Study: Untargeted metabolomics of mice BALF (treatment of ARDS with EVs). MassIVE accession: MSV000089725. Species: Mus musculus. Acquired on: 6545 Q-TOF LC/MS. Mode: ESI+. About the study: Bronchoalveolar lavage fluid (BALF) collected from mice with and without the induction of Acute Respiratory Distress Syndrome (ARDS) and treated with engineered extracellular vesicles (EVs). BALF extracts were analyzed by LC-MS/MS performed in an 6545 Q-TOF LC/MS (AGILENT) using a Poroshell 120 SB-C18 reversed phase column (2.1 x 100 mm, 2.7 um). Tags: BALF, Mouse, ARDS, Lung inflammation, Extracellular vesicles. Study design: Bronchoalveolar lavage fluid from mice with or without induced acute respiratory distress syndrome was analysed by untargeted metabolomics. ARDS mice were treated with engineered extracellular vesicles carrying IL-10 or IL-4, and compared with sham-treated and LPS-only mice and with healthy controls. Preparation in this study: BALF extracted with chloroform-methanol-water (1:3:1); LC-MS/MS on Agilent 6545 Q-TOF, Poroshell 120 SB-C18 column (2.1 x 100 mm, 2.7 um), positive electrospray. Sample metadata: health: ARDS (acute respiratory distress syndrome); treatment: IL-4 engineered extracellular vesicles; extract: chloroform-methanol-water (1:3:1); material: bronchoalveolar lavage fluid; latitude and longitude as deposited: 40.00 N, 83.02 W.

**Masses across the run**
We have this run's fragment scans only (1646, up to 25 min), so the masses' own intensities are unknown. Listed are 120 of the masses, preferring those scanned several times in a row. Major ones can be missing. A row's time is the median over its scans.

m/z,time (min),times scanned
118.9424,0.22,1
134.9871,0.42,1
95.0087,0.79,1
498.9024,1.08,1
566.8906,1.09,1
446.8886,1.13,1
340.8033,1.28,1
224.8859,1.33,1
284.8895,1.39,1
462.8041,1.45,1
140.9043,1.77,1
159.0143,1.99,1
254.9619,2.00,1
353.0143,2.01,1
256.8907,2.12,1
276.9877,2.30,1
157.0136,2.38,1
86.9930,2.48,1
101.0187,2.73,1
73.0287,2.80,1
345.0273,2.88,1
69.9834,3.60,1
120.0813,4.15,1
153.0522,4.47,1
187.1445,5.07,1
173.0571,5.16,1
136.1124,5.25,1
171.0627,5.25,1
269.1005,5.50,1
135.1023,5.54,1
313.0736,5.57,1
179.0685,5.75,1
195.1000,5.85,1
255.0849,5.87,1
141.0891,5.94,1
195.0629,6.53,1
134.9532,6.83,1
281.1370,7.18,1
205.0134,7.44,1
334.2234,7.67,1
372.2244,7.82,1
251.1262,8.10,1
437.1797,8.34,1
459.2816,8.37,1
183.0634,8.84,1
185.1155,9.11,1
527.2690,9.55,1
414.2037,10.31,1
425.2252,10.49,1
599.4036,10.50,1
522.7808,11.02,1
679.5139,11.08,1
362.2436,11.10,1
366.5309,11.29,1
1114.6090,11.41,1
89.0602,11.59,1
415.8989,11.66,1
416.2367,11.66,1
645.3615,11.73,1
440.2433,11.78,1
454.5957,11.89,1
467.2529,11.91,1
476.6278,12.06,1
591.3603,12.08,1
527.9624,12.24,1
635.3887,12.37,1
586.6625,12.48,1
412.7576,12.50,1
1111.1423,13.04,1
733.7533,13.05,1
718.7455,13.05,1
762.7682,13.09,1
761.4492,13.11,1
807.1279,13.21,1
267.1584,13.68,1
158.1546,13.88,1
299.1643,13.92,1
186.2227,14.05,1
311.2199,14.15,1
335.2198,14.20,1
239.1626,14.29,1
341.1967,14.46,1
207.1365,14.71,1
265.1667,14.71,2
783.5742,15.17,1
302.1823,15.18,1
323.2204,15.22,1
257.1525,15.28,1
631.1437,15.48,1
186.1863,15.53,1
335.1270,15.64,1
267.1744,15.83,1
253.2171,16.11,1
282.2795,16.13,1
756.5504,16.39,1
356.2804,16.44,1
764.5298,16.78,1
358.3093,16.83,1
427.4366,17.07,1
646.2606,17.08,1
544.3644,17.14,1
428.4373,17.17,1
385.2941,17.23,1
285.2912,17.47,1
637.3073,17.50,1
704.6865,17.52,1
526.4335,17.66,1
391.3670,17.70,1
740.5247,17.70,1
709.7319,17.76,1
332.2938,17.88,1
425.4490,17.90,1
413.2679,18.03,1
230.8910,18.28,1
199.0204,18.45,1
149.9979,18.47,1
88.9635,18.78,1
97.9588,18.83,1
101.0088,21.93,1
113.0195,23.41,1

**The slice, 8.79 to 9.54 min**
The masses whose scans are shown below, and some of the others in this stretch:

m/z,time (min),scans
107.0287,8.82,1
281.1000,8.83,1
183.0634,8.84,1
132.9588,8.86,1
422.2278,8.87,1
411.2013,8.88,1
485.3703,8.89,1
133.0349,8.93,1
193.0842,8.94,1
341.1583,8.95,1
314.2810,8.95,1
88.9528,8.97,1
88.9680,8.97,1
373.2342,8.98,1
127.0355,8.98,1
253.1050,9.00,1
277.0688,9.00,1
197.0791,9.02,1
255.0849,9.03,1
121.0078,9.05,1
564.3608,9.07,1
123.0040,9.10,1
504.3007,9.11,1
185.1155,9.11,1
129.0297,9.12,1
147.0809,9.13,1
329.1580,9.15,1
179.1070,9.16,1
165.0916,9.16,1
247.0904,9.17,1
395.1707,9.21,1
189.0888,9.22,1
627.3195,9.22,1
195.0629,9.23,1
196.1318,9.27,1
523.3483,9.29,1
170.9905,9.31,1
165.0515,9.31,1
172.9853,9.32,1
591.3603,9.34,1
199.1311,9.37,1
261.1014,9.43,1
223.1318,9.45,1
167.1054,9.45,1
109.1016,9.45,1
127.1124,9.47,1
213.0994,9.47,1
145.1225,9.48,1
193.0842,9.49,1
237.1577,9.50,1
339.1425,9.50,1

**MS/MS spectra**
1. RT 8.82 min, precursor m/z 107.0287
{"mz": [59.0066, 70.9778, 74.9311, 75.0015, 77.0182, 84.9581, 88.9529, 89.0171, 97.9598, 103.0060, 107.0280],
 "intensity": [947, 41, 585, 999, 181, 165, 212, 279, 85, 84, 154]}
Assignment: Losses from the precursor: H2O to 89.0171, CH2O to 77.0182, CH4O to 75.0015.

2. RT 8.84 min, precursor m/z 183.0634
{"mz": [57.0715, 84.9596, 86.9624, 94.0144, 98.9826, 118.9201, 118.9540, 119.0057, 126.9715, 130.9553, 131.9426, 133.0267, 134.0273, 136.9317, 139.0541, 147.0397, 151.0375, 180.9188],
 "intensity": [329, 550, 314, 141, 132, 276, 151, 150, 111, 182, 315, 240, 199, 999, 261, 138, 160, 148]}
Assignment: Losses from the precursor: CH4O to 151.0375.

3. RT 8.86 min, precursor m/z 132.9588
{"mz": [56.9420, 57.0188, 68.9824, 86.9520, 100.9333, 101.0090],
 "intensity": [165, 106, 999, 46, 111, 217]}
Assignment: Reads as inorganic or metal-containing ion. Confidence 0.80.

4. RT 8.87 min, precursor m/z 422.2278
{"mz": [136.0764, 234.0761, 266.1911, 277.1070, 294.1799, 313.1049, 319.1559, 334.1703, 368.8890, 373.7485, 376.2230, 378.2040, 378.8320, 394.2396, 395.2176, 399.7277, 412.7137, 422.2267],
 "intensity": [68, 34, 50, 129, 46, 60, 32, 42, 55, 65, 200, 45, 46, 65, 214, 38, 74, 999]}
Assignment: Losses from the precursor: HCN to 395.2176.

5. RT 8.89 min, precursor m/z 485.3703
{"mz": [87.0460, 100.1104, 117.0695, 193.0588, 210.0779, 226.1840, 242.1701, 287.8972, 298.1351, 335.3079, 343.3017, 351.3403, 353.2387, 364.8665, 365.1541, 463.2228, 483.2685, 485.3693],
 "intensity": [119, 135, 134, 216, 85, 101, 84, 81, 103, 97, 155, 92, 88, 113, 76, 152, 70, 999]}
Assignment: Unknown.

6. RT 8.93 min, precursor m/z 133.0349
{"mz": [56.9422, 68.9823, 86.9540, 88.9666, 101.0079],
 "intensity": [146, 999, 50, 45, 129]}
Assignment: Likely magnesium adduct ion: MgC3H9O4+. Confidence 0.74.

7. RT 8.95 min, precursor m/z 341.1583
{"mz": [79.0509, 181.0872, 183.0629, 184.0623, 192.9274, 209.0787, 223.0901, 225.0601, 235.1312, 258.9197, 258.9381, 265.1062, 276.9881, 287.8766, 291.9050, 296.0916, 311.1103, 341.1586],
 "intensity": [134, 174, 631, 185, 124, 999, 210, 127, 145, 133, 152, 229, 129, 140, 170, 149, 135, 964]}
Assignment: Tentative composition C15H26NaO7+. The call may need more than this one scan. Confidence 0.65.
Peaks: 181.0872 C10H13O3+; 183.0629 C7H12NaO4+ loss of C8H14O3; 209.0787 C9H14NaO4+ loss of C6H12O3; 235.1312 C12H20NaO3+ loss of C3H6O4; 311.1103 C13H20NaO7+ loss of C2H6; 341.1586 C15H26NaO7+ (precursor)

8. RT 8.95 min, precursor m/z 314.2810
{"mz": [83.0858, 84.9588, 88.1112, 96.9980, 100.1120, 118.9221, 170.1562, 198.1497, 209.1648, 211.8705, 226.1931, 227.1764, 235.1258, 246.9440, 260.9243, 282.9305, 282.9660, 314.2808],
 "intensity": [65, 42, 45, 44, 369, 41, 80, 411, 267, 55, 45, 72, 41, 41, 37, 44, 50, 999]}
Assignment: Formula candidates: C17H36N3O2+, score 0.55. If right, neutral C17H35N3O2, [M+H]+. If C17H36N3O2+: assigned ions: 227.1764 C12H23N2O2+, 198.1497 C11H20NO2+, 100.1120 C6H14N+, 88.1112 C5H14N+, 83.0858 C6H11+.

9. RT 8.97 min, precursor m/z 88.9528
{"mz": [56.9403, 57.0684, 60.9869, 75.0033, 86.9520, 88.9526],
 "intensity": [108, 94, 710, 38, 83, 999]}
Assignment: Reads as inorganic or metal-containing ion. Confidence 0.80.

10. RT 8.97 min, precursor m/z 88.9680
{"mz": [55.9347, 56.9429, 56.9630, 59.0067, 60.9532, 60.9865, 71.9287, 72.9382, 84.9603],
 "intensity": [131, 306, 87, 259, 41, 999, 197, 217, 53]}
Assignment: Reads as inorganic or metal-containing ion. Confidence 0.80.

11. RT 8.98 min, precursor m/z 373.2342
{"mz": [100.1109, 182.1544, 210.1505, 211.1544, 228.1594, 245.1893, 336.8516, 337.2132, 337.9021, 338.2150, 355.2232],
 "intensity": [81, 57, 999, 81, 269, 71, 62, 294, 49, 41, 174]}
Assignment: Tentative composition C18H33N2O6+. The call may need more than this one scan.

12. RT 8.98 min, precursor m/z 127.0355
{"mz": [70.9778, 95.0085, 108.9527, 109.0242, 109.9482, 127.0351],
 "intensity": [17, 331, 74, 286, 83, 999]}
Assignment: Likely magnesium adduct ion: MgC3H7N2O2+. This scan alone may not settle the call. Confidence 0.59.

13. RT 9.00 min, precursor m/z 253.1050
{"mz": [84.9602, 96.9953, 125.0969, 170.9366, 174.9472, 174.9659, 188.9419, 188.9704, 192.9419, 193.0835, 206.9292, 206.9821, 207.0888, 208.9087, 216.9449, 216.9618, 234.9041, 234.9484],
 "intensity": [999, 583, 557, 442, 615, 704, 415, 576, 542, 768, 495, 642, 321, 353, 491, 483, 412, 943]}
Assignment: Losses from the precursor: C2H4O2 to 193.0835.

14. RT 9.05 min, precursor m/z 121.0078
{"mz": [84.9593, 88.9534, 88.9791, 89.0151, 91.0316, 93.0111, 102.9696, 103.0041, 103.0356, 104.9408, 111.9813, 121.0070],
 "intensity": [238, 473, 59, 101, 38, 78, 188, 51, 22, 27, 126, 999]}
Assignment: Reads as inorganic or metal-containing ion. Confidence 0.80.

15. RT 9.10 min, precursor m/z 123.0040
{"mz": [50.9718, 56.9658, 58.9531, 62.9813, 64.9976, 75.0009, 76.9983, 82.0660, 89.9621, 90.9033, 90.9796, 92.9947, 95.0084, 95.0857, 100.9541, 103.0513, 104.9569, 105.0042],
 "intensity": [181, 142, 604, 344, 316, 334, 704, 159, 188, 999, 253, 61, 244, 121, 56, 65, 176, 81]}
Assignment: Reads as inorganic or metal-containing ion. This scan alone may not settle the call. Confidence 0.68.

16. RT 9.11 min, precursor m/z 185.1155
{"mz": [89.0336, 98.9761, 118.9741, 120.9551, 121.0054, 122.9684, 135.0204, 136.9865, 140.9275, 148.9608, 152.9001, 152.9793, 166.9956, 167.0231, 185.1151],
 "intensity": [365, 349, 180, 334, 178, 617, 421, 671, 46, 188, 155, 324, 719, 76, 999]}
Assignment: Composition C8H18NaO3+; not identified further. Another ion of the same compound would help confirm this. Some main peaks are unassigned, so the spectrum may be mixed.

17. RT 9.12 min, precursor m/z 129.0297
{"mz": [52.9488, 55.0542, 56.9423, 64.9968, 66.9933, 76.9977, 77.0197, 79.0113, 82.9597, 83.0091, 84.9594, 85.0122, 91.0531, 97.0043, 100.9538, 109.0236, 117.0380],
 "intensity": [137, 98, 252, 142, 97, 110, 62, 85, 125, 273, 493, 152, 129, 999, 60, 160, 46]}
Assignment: Reads as inorganic or metal-containing ion. This scan alone may not settle the call. Confidence 0.59.

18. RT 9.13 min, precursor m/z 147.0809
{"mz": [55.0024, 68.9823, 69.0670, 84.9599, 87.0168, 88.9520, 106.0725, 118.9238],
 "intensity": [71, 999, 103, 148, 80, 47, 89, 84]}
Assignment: Tentative composition C10H11O+. Some main peaks are unassigned, so the spectrum may be mixed.

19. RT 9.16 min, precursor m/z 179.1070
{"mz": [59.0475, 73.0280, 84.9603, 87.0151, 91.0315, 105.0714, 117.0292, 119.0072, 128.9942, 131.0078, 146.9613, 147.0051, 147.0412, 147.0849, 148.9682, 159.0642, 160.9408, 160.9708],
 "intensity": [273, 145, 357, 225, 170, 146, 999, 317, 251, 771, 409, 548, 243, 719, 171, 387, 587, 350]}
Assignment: Ion C11H15O2+, likely [M+H]+ of C11H14O2; structure open. Some main peaks are unassigned, so the spectrum may be mixed.

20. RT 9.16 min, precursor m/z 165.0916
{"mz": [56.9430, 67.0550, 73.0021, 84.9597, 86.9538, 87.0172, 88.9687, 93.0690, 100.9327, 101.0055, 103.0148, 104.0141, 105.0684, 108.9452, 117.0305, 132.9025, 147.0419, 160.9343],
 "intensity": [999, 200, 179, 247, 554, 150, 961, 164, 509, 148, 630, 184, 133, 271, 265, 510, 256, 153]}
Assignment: Tentative composition C10H13O2+. Some main peaks are unassigned, so the spectrum may be mixed.

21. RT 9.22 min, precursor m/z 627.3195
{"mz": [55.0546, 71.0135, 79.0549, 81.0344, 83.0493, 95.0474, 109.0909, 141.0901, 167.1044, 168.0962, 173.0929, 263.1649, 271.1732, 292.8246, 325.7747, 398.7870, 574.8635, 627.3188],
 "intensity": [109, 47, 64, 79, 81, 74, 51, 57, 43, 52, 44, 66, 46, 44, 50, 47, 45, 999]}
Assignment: Unknown.

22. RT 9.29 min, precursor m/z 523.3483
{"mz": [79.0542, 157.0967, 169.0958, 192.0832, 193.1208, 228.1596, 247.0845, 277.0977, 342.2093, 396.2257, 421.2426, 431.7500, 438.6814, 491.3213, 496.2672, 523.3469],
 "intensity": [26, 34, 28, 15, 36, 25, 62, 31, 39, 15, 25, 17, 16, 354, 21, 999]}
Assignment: Losses from the precursor: CH4O to 491.3213.

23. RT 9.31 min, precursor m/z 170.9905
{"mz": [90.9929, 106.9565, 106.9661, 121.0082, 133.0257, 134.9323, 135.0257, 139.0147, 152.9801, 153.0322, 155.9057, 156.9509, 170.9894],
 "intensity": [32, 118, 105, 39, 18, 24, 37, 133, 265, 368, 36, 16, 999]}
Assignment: Likely calcium adduct ion: CaC4H7N2OS+. Confidence 0.69.

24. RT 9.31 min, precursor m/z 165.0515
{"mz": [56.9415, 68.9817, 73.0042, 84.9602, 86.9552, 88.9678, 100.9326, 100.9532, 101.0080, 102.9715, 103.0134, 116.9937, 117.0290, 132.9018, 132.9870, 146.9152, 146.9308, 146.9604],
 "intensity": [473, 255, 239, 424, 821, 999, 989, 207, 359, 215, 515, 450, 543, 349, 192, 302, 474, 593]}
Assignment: No confident match or formula.

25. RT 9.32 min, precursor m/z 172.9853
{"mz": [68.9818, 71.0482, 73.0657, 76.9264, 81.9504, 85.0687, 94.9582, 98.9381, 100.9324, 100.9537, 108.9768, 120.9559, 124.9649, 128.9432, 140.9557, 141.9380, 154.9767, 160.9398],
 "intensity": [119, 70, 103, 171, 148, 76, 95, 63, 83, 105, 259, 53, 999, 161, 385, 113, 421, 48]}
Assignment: Reads as inorganic or metal-containing ion. This scan alone may not settle the call. Confidence 0.78.

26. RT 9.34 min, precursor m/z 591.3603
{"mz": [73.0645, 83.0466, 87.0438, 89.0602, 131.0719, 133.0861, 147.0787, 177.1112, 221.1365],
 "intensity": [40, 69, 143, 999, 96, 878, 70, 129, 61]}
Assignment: Tentative: HO-PEG13-OH (C26H54O14, [M+H]+), OCCOCCOCCOCCOCCOCCOCCOCCOCCOCCOCCOCCOCCO, or a close isomer.
Peaks: 87.0438 C4H7O2+; 89.0602 C4H9O2+; 133.0861 C6H13O3+; 177.1112 C8H17O4+

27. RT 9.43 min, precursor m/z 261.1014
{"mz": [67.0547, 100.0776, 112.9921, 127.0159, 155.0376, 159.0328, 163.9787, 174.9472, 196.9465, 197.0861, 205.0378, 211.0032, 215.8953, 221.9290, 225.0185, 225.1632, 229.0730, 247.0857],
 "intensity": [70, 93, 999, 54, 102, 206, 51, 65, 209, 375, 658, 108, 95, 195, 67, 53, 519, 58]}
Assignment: Likely calcium adduct ion: CaC10H21O5+. This scan alone may not settle the call. Confidence 0.67.

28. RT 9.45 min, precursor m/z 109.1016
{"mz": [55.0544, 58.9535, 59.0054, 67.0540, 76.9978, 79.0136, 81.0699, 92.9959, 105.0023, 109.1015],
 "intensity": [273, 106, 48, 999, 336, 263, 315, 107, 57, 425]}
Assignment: Composition C8H13+; not identified further. Confidence 0.99.
Peaks: 55.0544 C4H7+ loss of C4H6; 67.0540 C5H7+ loss of C3H6; 81.0699 C6H9+ loss of C2H4; 109.1015 C8H13+ (precursor)

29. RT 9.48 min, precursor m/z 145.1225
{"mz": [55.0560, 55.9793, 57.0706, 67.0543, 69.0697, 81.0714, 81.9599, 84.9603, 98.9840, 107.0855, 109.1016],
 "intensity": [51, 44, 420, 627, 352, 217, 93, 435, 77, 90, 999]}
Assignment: Ion C8H17O2+, likely [M+H]+ of C8H16O2; structure open. Confidence 0.93.
Peaks: 57.0706 C4H9+ loss of C4H8O2; 67.0543 C5H7+; 69.0697 C5H9+ loss of C3H8O2; 109.1016 C8H13+ loss of 2 H2O

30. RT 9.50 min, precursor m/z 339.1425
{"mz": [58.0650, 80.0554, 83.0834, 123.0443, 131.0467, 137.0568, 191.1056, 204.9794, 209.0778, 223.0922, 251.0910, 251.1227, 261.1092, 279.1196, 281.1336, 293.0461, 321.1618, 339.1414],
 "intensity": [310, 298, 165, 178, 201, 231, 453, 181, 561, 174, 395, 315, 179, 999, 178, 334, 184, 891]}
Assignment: Losses from the precursor: C2H4O2 to 279.1196.

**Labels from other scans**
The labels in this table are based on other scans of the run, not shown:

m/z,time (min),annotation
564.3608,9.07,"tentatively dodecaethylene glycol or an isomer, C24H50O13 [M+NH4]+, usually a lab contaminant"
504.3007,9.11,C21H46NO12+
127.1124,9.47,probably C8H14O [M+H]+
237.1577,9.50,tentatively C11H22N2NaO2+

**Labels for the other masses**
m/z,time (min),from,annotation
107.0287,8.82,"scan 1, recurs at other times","unknown (perhaps background, or a peak's tail)"
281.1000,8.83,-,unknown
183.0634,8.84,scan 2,unknown
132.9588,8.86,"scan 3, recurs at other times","probably an inorganic or metal-containing ion (perhaps background, or a peak's tail)"
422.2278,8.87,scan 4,unknown
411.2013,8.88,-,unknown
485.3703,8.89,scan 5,unknown
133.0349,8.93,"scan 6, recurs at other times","probably a magnesium adduct ion (perhaps background, or a peak's tail)"
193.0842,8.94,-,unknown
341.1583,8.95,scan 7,tentatively C15H26NaO7+
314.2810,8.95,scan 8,unknown
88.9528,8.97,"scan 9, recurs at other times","probably an inorganic or metal-containing ion (perhaps background, or a peak's tail)"
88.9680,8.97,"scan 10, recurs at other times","probably an inorganic or metal-containing ion (perhaps background, or a peak's tail)"
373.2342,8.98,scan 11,tentatively C18H33N2O6+
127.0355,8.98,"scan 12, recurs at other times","probably a magnesium adduct ion (perhaps background, or a peak's tail)"
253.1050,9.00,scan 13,unknown
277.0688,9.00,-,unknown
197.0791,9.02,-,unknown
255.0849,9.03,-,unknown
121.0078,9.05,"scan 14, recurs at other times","probably an inorganic or metal-containing ion (perhaps background, or a peak's tail)"
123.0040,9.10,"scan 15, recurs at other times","probably an inorganic or metal-containing ion (perhaps background, or a peak's tail)"
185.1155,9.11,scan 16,probably C8H18NaO3+ (the spectrum may be mixed)
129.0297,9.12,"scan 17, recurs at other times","probably an inorganic or metal-containing ion (perhaps background, or a peak's tail)"
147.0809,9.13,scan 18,tentatively C10H11O+ (the spectrum may be mixed)
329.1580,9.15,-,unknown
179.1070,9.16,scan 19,probably C11H14O2 [M+H]+ (the spectrum may be mixed)
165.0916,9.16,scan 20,tentatively C10H13O2+ (the spectrum may be mixed)
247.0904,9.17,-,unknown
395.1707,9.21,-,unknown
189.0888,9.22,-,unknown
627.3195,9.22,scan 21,unknown
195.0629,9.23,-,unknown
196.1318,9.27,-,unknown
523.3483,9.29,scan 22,unknown
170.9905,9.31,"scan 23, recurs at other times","probably a calcium adduct ion (perhaps background, or a peak's tail)"
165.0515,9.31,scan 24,unknown
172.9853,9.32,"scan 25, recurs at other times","probably an inorganic or metal-containing ion (perhaps background, or a peak's tail)"
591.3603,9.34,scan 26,"tentatively HO-PEG13-OH or an isomer, C26H54O14 [M+H]+, usually a lab contaminant"
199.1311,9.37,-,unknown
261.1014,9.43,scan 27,probably a calcium adduct ion
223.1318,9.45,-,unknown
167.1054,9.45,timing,probably [M+Na]+ of the molecule that gives 145.1225 (C8H16O2)
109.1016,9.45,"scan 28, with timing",probably [M+H-2H2O]+ of the molecule that gives 145.1225 (C8H16O2)
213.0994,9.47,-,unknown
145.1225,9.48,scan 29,probably C8H16O2 [M+H]+
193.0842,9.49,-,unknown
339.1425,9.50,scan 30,unknown

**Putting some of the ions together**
- At 9.48 min, 3 masses probably come from one molecule, C8H16O2: 145.1225 [M+H]+, 167.1054 [M+Na]+ and 109.1016 [M+H-2H2O]+.